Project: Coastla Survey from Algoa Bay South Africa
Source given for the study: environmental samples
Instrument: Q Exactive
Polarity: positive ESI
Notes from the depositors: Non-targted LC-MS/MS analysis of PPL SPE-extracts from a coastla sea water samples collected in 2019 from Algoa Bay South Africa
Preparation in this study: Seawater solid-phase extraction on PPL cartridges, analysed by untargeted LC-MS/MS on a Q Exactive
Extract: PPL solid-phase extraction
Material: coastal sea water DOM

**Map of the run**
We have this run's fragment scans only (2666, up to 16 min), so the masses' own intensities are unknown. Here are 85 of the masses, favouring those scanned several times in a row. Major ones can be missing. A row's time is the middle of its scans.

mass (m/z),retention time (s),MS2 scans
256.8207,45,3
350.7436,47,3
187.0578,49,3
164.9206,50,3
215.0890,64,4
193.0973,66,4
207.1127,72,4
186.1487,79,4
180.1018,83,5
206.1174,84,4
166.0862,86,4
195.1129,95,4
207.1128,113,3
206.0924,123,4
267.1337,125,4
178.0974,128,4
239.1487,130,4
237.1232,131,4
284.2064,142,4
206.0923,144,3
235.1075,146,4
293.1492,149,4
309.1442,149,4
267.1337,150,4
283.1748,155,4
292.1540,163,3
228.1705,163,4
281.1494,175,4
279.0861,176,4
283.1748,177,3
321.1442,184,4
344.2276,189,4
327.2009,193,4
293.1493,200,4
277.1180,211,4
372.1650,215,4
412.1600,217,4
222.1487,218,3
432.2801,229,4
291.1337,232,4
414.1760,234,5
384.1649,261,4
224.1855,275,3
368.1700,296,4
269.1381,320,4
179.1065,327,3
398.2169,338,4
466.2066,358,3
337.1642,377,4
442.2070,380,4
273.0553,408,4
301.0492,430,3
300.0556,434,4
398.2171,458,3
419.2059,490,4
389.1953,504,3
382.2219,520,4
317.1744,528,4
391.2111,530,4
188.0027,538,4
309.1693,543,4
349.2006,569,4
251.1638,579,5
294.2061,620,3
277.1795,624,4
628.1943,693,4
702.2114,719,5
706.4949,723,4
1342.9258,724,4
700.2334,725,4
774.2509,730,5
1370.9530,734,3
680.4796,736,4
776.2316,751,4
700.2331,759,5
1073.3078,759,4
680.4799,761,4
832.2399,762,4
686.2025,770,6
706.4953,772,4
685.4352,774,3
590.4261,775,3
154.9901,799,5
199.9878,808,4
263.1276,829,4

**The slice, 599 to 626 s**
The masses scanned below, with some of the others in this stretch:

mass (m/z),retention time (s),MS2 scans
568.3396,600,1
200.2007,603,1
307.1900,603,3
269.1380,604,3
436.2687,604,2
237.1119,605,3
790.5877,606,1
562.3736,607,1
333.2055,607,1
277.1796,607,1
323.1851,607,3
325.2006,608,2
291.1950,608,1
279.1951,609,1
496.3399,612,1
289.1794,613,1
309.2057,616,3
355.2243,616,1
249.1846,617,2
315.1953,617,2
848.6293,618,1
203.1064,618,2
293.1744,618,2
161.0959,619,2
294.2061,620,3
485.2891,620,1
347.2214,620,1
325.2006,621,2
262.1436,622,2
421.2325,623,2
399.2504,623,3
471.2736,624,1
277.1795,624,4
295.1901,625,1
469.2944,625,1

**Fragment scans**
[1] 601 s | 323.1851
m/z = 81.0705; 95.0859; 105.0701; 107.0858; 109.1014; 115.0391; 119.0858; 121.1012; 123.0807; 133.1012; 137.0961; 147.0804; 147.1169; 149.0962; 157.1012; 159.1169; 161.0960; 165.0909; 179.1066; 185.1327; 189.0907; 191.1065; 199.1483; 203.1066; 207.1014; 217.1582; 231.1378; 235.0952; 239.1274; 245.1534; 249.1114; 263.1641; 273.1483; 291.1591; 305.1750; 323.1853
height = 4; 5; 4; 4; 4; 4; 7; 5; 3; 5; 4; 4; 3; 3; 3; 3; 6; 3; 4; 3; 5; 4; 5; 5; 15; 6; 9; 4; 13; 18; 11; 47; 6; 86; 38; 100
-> The ion is C18H27O5+.
Assigned peaks:
  323.1853 C18H27O5+ precursor
  305.1750 C18H25O4+ loss of H2O
  291.1591 C17H23O4+ loss of CH4O
  273.1483 C17H21O3+
  263.1641 C16H23O3+ loss of C2H4O2
  249.1114 C14H17O4+ loss of C4H10O
  245.1534 C16H21O2+ loss of C2H6O3
  239.1274 C13H19O4+ loss of C5H8O
  231.1378 C15H19O2+ loss of C3H8O3
  217.1582 C15H21O+
  207.1014 C12H15O3+
  203.1066 C13H15O2+
  199.1483 C15H19+
  191.1065 C12H15O2+
  189.0907 C12H13O2+
  179.1066 C11H15O2+
  147.0804 C10H11O+
  137.0961 C9H13O+
  119.0858 C9H11+
  115.0391 C5H7O3+
  109.1014 C8H13+
  107.0858 C8H11+
  105.0701 C8H9+
  95.0859 C7H11+
  81.0705 C6H9+

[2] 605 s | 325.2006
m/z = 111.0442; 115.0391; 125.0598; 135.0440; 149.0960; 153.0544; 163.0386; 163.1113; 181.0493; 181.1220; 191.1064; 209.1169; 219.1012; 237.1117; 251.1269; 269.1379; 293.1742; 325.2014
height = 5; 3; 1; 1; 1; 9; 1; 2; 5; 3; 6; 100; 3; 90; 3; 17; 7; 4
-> Best ion formula, uncertain: C18H29O5+.
Assigned peaks:
  325.2014 C18H29O5+ precursor
  293.1742 C17H25O4+ loss of CH4O
  269.1379 C14H21O5+ loss of C4H8
  237.1117 C13H17O4+ loss of C5H12O
  209.1169 C12H17O3+
  191.1064 C12H15O2+
  181.0493 C9H9O4+
  153.0544 C8H9O3+
  111.0442 C6H7O2+

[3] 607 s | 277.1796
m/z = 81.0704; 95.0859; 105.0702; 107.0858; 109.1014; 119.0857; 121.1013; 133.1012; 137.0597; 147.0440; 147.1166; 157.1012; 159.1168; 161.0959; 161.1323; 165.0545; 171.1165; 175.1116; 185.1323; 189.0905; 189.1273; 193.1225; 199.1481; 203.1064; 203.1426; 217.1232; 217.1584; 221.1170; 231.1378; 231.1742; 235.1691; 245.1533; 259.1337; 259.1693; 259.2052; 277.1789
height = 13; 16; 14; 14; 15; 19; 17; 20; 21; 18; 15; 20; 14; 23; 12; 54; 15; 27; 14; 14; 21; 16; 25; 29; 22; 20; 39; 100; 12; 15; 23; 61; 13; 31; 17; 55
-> The ion is C17H25O3+.
Assigned peaks:
  277.1789 C17H25O3+ precursor
  259.1693 C17H23O2+ loss of H2O
  245.1533 C16H21O2+ loss of CH4O
  235.1691 C15H23O2+ loss of C2H2O
  231.1742 C16H23O+ loss of CH2O2
  231.1378 C15H19O2+ loss of C2H6O
  221.1170 C13H17O3+ loss of C4H8
  217.1584 C15H21O+ loss of C2H4O2
  217.1232 C14H17O2+ loss of C3H8O
  203.1426 C14H19O+ loss of C3H6O2
  203.1064 C13H15O2+ loss of C4H10O
  199.1481 C15H19+ loss of C2H6O3
  193.1225 C12H17O2+ loss of C5H8O
  189.1273 C13H17O+ loss of C4H8O2
  189.0905 C12H13O2+ loss of C5H12O
  185.1323 C14H17+ loss of C3H8O3
  175.1116 C12H15O+
  171.1165 C13H15+
  165.0545 C9H9O3+
  161.1323 C12H17+
  159.1168 C12H15+
  157.1012 C12H13+
  147.1166 C11H15+
  147.0440 C9H7O2+
  137.0597 C8H9O2+
  119.0857 C9H11+
  109.1014 C8H13+
  107.0858 C8H11+
  105.0702 C8H9+
  95.0859 C7H11+
  81.0704 C6H9+

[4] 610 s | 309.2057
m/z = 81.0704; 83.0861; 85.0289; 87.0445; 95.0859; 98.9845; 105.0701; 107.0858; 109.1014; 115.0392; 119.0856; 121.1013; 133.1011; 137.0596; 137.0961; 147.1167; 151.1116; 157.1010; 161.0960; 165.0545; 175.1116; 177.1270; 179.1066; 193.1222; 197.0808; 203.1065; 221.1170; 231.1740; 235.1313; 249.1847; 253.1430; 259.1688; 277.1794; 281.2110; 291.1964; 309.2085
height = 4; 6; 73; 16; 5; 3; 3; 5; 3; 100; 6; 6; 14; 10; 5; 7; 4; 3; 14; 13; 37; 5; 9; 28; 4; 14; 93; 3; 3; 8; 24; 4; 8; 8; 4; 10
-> Ion C18H29O4+, likely [M+H]+ of C18H28O4; structure open.
Assigned peaks:
  309.2085 C18H29O4+ precursor
  291.1964 C18H27O3+ loss of H2O
  281.2110 C17H29O3+ loss of CO
  277.1794 C17H25O3+ loss of CH4O
  259.1688 C17H23O2+
  253.1430 C14H21O4+ loss of C4H8
  249.1847 C16H25O2+ loss of C2H4O2
  221.1170 C13H17O3+ loss of C5H12O
  197.0808 C10H13O4+
  193.1222 C12H17O2+
  179.1066 C11H15O2+
  177.1270 C12H17O+
  175.1116 C12H15O+
  165.0545 C9H9O3+
  151.1116 C10H15O+
  147.1167 C11H15+
  137.0961 C9H13O+
  137.0596 C8H9O2+
  119.0856 C9H11+
  115.0392 C5H7O3+
  107.0858 C8H11+
  95.0859 C7H11+
  87.0445 C4H7O2+
  85.0289 C4H5O2+
  83.0861 C6H11+
  81.0704 C6H9+

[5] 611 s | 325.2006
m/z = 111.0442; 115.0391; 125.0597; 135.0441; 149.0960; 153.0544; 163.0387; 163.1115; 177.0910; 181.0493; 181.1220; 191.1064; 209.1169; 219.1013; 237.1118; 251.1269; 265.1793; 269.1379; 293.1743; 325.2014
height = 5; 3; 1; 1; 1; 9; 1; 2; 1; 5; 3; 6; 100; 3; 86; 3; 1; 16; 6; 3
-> Best ion formula, uncertain: C18H29O5+.
Assigned peaks:
  325.2014 C18H29O5+ precursor
  293.1743 C17H25O4+ loss of CH4O
  269.1379 C14H21O5+ loss of C4H8
  237.1118 C13H17O4+ loss of C5H12O
  209.1169 C12H17O3+
  191.1064 C12H15O2+
  181.0493 C9H9O4+
  153.0544 C8H9O3+
  111.0442 C6H7O2+

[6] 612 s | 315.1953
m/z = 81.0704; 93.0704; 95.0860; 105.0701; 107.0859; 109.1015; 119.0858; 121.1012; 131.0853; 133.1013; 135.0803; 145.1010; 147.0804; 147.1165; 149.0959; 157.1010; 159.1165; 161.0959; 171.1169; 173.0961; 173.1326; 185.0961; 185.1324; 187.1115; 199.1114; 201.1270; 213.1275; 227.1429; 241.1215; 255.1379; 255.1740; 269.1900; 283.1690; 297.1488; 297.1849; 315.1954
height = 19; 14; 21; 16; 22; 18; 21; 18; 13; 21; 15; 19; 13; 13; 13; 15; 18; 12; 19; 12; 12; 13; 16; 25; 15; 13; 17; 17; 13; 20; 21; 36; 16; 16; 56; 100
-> The ion is C20H27O3+.
Assigned peaks:
  315.1954 C20H27O3+ precursor
  297.1849 C20H25O2+ loss of H2O
  283.1690 C19H23O2+ loss of CH4O
  269.1900 C19H25O+ loss of CH2O2
  255.1740 C18H23O+ loss of C2H4O2
  255.1379 C17H19O2+ loss of C3H8O
  241.1215 C16H17O2+ loss of C4H10O
  227.1429 C16H19O+ loss of C4H8O2
  213.1275 C15H17O+
  201.1270 C14H17O+
  199.1114 C14H15O+
  187.1115 C13H15O+
  185.1324 C14H17+
  185.0961 C13H13O+
  173.1326 C13H17+
  171.1169 C13H15+
  159.1165 C12H15+
  157.1010 C12H13+
  149.0959 C10H13O+
  147.1165 C11H15+
  147.0804 C10H11O+
  131.0853 C10H11+
  119.0858 C9H11+
  109.1015 C8H13+
  107.0859 C8H11+
  105.0701 C8H9+
  95.0860 C7H11+
  93.0704 C7H9+
  81.0704 C6H9+

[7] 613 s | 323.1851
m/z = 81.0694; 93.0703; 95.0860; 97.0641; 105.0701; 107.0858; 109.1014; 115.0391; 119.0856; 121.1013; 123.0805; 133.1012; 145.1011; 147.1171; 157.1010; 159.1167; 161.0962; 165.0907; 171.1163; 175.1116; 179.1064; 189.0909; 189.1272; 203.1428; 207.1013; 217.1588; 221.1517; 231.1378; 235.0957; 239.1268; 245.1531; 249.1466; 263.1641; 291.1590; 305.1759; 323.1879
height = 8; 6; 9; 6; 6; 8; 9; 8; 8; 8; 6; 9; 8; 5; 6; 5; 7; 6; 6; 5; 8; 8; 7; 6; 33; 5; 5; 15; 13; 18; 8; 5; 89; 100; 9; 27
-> Ion C18H27O5+, likely [M+H]+ of C18H26O5; structure open.
Assigned peaks:
  323.1879 C18H27O5+ precursor
  291.1590 C17H23O4+ loss of CH4O
  263.1641 C16H23O3+ loss of C2H4O2
  245.1531 C16H21O2+ loss of C2H6O3
  235.0957 C13H15O4+ loss of C5H12O
  231.1378 C15H19O2+ loss of C3H8O3
  217.1588 C15H21O+
  207.1013 C12H15O3+
  203.1428 C14H19O+
  189.1272 C13H17O+
  189.0909 C12H13O2+
  179.1064 C11H15O2+
  175.1116 C12H15O+
  171.1163 C13H15+
  165.0907 C10H13O2+
  159.1167 C12H15+
  157.1010 C12H13+
  147.1171 C11H15+
  119.0856 C9H11+
  115.0391 C5H7O3+
  109.1014 C8H13+
  107.0858 C8H11+
  105.0701 C8H9+
  97.0641 C6H9O+
  95.0860 C7H11+
  93.0703 C7H9+
  81.0694 C6H9+

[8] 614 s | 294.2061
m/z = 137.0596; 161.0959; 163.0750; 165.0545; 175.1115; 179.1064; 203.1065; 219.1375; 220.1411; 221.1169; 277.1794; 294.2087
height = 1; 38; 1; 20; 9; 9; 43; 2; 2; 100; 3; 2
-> The ion is C17H28NO3+. Likely class: Benzene and substituted derivatives.
Assigned peaks:
  294.2087 C17H28NO3+ precursor
  221.1169 C13H17O3+ loss of C4H11N
  179.1064 C11H15O2+
  175.1115 C12H15O+
  165.0545 C9H9O3+

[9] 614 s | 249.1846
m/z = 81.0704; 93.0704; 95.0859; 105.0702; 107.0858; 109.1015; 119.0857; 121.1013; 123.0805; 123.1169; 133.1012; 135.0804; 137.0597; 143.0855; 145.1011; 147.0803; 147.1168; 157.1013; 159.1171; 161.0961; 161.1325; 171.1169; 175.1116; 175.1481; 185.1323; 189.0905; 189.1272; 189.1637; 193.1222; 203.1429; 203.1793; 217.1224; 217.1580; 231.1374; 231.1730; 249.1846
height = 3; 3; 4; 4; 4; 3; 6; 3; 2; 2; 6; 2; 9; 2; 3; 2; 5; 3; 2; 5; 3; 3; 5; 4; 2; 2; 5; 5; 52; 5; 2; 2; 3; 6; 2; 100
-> The ion is C16H25O2+.
Assigned peaks:
  249.1846 C16H25O2+ precursor
  217.1580 C15H21O+ loss of CH4O
  203.1793 C15H23+ loss of CH2O2
  203.1429 C14H19O+ loss of C2H6O
  193.1222 C12H17O2+ loss of C4H8
  189.1637 C14H21+ loss of C2H4O2
  189.1272 C13H17O+ loss of C3H8O
  185.1323 C14H17+
  175.1481 C13H19+ loss of C3H6O2
  175.1116 C12H15O+ loss of C4H10O
  171.1169 C13H15+
  161.1325 C12H17+ loss of C4H8O2
  159.1171 C12H15+ loss of C4H10O2
  147.1168 C11H15+
  147.0803 C10H11O+
  137.0597 C8H9O2+
  119.0857 C9H11+
  109.1015 C8H13+
  107.0858 C8H11+
  105.0702 C8H9+
  95.0859 C7H11+
  93.0704 C7H9+
  81.0704 C6H9+

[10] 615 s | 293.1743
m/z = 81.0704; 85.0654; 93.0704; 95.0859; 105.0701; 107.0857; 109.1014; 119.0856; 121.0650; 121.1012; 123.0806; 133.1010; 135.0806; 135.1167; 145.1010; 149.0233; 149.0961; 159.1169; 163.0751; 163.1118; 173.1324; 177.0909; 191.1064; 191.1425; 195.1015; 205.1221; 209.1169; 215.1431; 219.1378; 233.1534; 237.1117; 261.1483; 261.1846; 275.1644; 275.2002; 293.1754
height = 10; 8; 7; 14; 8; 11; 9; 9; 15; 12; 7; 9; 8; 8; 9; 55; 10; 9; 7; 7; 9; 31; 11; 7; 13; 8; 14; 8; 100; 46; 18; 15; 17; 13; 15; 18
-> Ion C17H25O4+, likely [M+H]+ of C17H24O4; structure open.
Assigned peaks:
  293.1754 C17H25O4+ precursor
  275.1644 C17H23O3+ loss of H2O
  261.1483 C16H21O3+ loss of CH4O
  237.1117 C13H17O4+ loss of C4H8
  233.1534 C15H21O2+ loss of C2H4O2
  219.1378 C14H19O2+ loss of C3H6O2
  215.1431 C15H19O+ loss of C2H6O3
  209.1169 C12H17O3+ loss of C5H8O
  205.1221 C13H17O2+ loss of C4H8O2
  195.1015 C11H15O3+ loss of C6H10O
  191.1425 C13H19O+
  191.1064 C12H15O2+
  177.0909 C11H13O2+
  173.1324 C13H17+
  163.1118 C11H15O+
  163.0751 C10H11O2+
  159.1169 C12H15+
  149.0961 C10H13O+
  149.0233 C8H5O3+
  135.1167 C10H15+
  121.0650 C8H9O+
  119.0856 C9H11+
  109.1014 C8H13+
  107.0857 C8H11+
  105.0701 C8H9+
  95.0859 C7H11+
  93.0704 C7H9+
  85.0654 C5H9O+
  81.0704 C6H9+

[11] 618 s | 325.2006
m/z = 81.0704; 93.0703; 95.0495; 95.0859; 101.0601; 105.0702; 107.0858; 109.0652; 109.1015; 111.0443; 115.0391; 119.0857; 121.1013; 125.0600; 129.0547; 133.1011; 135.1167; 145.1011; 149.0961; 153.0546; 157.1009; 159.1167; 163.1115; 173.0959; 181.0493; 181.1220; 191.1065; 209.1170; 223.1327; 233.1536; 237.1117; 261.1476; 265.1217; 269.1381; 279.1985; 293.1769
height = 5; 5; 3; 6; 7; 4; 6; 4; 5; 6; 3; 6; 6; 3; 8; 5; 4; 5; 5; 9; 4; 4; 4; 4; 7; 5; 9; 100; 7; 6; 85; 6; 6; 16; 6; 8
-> Best ion formula, uncertain: C18H29O5+.
Assigned peaks:
  269.1381 C14H21O5+ loss of C4H8
  237.1117 C13H17O4+ loss of C5H12O
  233.1536 C15H21O2+ loss of C3H8O3
  223.1327 C13H19O3+
  209.1170 C12H17O3+
  191.1065 C12H15O2+
  181.1220 C11H17O2+
  181.0493 C9H9O4+
  163.1115 C11H15O+
  159.1167 C12H15+
  153.0546 C8H9O3+
  149.0961 C10H13O+
  129.0547 C6H9O3+
  119.0857 C9H11+
  111.0443 C6H7O2+
  109.1015 C8H13+
  109.0652 C7H9O+
  107.0858 C8H11+
  101.0601 C5H9O2+
  95.0859 C7H11+
  93.0703 C7H9+
  81.0704 C6H9+

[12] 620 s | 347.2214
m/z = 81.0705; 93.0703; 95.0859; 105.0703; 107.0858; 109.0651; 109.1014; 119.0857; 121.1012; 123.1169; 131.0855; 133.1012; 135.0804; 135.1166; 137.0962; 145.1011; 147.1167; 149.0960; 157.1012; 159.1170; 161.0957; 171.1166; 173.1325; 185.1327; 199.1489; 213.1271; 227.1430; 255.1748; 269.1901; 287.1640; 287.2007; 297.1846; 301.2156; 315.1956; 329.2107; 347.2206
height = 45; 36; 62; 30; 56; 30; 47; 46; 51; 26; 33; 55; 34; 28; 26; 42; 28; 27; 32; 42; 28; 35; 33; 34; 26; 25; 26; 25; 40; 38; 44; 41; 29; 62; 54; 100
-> The ion is C21H31O4+.
Assigned peaks:
  347.2206 C21H31O4+ precursor
  329.2107 C21H29O3+ loss of H2O
  315.1956 C20H27O3+ loss of CH4O
  301.2156 C20H29O2+ loss of CH2O2
  297.1846 C20H25O2+
  287.2007 C19H27O2+ loss of C2H4O2
  287.1640 C18H23O3+ loss of C3H8O
  269.1901 C19H25O+ loss of C2H6O3
  255.1748 C18H23O+ loss of C3H8O3
  227.1430 C16H19O+
  213.1271 C15H17O+
  199.1489 C15H19+
  185.1327 C14H17+
  173.1325 C13H17+
  171.1166 C13H15+
  159.1170 C12H15+
  157.1012 C12H13+
  149.0960 C10H13O+
  147.1167 C11H15+
  137.0962 C9H13O+
  135.1166 C10H15+
  131.0855 C10H11+
  123.1169 C9H15+
  119.0857 C9H11+
  109.1014 C8H13+
  109.0651 C7H9O+
  107.0858 C8H11+
  105.0703 C8H9+
  95.0859 C7H11+
  93.0703 C7H9+
  81.0705 C6H9+

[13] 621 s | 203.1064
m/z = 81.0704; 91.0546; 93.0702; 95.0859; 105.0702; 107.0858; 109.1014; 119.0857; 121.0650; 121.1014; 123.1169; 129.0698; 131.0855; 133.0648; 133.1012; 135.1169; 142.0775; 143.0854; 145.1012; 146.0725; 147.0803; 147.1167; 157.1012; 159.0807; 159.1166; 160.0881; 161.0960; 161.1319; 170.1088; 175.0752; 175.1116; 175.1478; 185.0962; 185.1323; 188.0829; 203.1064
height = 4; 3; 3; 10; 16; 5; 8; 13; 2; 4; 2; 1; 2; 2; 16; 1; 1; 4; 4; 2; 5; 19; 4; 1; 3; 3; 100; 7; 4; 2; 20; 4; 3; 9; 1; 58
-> The ion is C13H15O2+.
Assigned peaks:
  203.1064 C13H15O2+ precursor
  175.1116 C12H15O+ loss of CO
  157.1012 C12H13+ loss of CH2O2
  147.1167 C11H15+ loss of C2O2
  147.0803 C10H11O+ loss of C3H4O
  119.0857 C9H11+ loss of C4H4O2
  107.0858 C8H11+ loss of C5H4O2
  105.0702 C8H9+ loss of C5H6O2
  95.0859 C7H11+
  81.0704 C6H9+

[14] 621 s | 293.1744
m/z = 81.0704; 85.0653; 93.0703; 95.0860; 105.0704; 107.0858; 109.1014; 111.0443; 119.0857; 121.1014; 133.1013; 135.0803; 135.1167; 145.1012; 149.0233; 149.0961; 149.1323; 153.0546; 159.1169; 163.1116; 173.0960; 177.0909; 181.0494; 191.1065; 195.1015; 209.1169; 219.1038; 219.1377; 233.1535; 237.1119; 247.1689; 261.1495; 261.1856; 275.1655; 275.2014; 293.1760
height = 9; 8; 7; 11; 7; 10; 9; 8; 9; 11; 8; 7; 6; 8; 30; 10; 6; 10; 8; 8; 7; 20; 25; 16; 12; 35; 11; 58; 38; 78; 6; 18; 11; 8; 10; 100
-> The ion is C17H25O4+.
Assigned peaks:
  293.1760 C17H25O4+ precursor
  261.1495 C16H21O3+ loss of CH4O
  247.1689 C16H23O2+ loss of CH2O2
  237.1119 C13H17O4+ loss of C4H8
  233.1535 C15H21O2+ loss of C2H4O2
  219.1377 C14H19O2+ loss of C3H6O2
  209.1169 C12H17O3+ loss of C5H8O
  195.1015 C11H15O3+ loss of C6H10O
  191.1065 C12H15O2+
  181.0494 C9H9O4+
  177.0909 C11H13O2+
  163.1116 C11H15O+
  159.1169 C12H15+
  153.0546 C8H9O3+
  149.1323 C11H17+
  149.0961 C10H13O+
  149.0233 C8H5O3+
  135.1167 C10H15+
  119.0857 C9H11+
  111.0443 C6H7O2+
  109.1014 C8H13+
  107.0858 C8H11+
  105.0704 C8H9+
  95.0860 C7H11+
  93.0703 C7H9+
  85.0653 C5H9O+
  81.0704 C6H9+

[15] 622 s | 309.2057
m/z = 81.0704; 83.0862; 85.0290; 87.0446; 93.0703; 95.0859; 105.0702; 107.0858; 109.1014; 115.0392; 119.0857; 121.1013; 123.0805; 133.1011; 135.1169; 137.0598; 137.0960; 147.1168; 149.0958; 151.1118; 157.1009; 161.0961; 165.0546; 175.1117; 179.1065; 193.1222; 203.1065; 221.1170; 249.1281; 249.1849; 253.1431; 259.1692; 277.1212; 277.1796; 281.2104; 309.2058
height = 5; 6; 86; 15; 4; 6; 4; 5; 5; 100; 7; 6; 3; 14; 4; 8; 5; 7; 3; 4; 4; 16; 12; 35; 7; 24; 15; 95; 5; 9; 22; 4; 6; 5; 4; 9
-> Ion C18H29O4+, likely [M+H]+ of C18H28O4; structure open.
Assigned peaks:
  309.2058 C18H29O4+ precursor
  277.1796 C17H25O3+ loss of CH4O
  253.1431 C14H21O4+ loss of C4H8
  249.1849 C16H25O2+ loss of C2H4O2
  221.1170 C13H17O3+ loss of C5H12O
  193.1222 C12H17O2+
  179.1065 C11H15O2+
  175.1117 C12H15O+
  165.0546 C9H9O3+
  151.1118 C10H15O+
  147.1168 C11H15+
  137.0960 C9H13O+
  137.0598 C8H9O2+
  119.0857 C9H11+
  115.0392 C5H7O3+
  109.1014 C8H13+
  107.0858 C8H11+
  105.0702 C8H9+
  95.0859 C7H11+
  93.0703 C7H9+
  87.0446 C4H7O2+
  85.0290 C4H5O2+
  83.0862 C6H11+
  81.0704 C6H9+

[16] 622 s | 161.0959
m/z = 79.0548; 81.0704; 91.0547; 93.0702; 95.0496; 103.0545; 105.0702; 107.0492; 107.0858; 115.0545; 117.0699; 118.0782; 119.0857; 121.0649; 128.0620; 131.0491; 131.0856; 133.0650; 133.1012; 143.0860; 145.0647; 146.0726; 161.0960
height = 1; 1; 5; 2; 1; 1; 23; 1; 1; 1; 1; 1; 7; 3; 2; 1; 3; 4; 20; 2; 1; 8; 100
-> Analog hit: 4-Phenyl-3-buten-2-one | CC(=O)C=Cc1ccccc1 | [M+H]+ | delta +14.0157 | +CH2. Likely C11H12O, observed as [M+H]+. Reads as one more CH2 (methylated form or homolog). Treat the relationship as a lead only.
Assigned peaks:
  146.0726 C10H10O+•
  145.0647 C10H9O+ loss of CH4
  143.0860 C11H11+ loss of H2O
  131.0856 C10H11+ loss of CH2O
  131.0491 C9H7O+ loss of C2H6
  121.0649 C8H9O+ loss of C3H4
  119.0857 C9H11+ loss of C2H2O
  117.0699 C9H9+ loss of C2H4O
  115.0545 C9H7+ loss of C2H6O
  107.0858 C8H11+ loss of C3H2O
  107.0492 C7H7O+ loss of C4H6
  105.0702 C8H9+ loss of C3H4O
  103.0545 C8H7+ loss of C3H6O
  95.0496 C6H7O+ loss of C5H6
  93.0702 C7H9+ loss of C4H4O
  91.0547 C7H7+ loss of C4H6O
  79.0548 C6H7+ loss of C5H6O

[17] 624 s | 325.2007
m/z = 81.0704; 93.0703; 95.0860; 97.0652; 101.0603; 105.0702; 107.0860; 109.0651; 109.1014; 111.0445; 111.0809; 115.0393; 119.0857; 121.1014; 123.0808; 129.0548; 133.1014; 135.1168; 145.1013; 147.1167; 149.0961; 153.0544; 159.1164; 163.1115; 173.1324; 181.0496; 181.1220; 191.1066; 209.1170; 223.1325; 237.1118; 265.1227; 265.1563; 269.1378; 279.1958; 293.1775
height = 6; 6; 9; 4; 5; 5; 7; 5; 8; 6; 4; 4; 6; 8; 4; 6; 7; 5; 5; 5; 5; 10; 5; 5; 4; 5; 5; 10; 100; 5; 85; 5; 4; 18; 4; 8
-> Best ion formula, uncertain: C18H29O5+.
Assigned peaks:
  279.1958 C17H27O3+ loss of CH2O2
  269.1378 C14H21O5+ loss of C4H8
  237.1118 C13H17O4+ loss of C5H12O
  223.1325 C13H19O3+
  209.1170 C12H17O3+
  191.1066 C12H15O2+
  181.1220 C11H17O2+
  181.0496 C9H9O4+
  163.1115 C11H15O+
  159.1164 C12H15+
  153.0544 C8H9O3+
  149.0961 C10H13O+
  147.1167 C11H15+
  135.1168 C10H15+
  129.0548 C6H9O3+
  119.0857 C9H11+
  111.0809 C7H11O+
  111.0445 C6H7O2+
  109.1014 C8H13+
  109.0651 C7H9O+
  107.0860 C8H11+
  105.0702 C8H9+
  101.0603 C5H9O2+
  97.0652 C6H9O+
  95.0860 C7H11+
  93.0703 C7H9+
  81.0704 C6H9+

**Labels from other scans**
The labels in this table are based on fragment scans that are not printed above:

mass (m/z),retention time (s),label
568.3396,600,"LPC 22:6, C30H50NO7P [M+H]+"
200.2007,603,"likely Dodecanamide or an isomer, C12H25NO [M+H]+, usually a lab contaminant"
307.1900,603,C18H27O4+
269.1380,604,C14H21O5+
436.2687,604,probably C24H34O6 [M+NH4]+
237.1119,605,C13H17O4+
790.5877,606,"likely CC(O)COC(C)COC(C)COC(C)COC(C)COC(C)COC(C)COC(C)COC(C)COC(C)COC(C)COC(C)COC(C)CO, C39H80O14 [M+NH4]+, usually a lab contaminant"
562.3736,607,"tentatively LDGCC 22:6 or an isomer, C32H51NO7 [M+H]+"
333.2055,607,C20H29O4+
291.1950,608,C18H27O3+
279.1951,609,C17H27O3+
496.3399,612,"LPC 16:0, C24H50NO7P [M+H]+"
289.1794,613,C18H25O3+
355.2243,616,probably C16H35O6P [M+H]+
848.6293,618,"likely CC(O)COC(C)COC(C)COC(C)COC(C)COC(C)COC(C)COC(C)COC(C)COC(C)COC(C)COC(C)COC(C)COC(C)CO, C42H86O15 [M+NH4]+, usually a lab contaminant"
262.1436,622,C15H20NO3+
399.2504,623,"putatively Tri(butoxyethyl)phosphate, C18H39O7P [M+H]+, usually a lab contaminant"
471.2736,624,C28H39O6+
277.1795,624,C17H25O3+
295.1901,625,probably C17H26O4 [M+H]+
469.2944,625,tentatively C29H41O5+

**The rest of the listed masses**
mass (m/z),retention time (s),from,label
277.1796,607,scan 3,C17H25O3+
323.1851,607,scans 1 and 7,probably C18H26O5 [M+H]+
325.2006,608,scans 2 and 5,tentatively C18H29O5+
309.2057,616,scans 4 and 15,probably C18H28O4 [M+H]+
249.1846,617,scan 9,C16H25O2+
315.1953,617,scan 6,C20H27O3+
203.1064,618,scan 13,C13H15O2+
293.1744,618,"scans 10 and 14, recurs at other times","probably C17H24O4 [M+H]+ (perhaps background, or a peak's tail)"
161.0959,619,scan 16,probably C11H12O [M+H]+
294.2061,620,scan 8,C17H28NO3+
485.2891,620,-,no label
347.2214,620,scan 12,C21H31O4+
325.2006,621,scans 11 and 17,tentatively C18H29O5+
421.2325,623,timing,"probably [M+Na]+ of the molecule that gives 399.2504 (putatively Tri(butoxyethyl)phosphate), usually a lab contaminant"

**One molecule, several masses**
- At 623 s, 2 masses probably come from one molecule, putatively Tri(butoxyethyl)phosphate (C18H39O7P), usually a lab contaminant: 399.2504 [M+H]+ and 421.2325 [M+Na]+.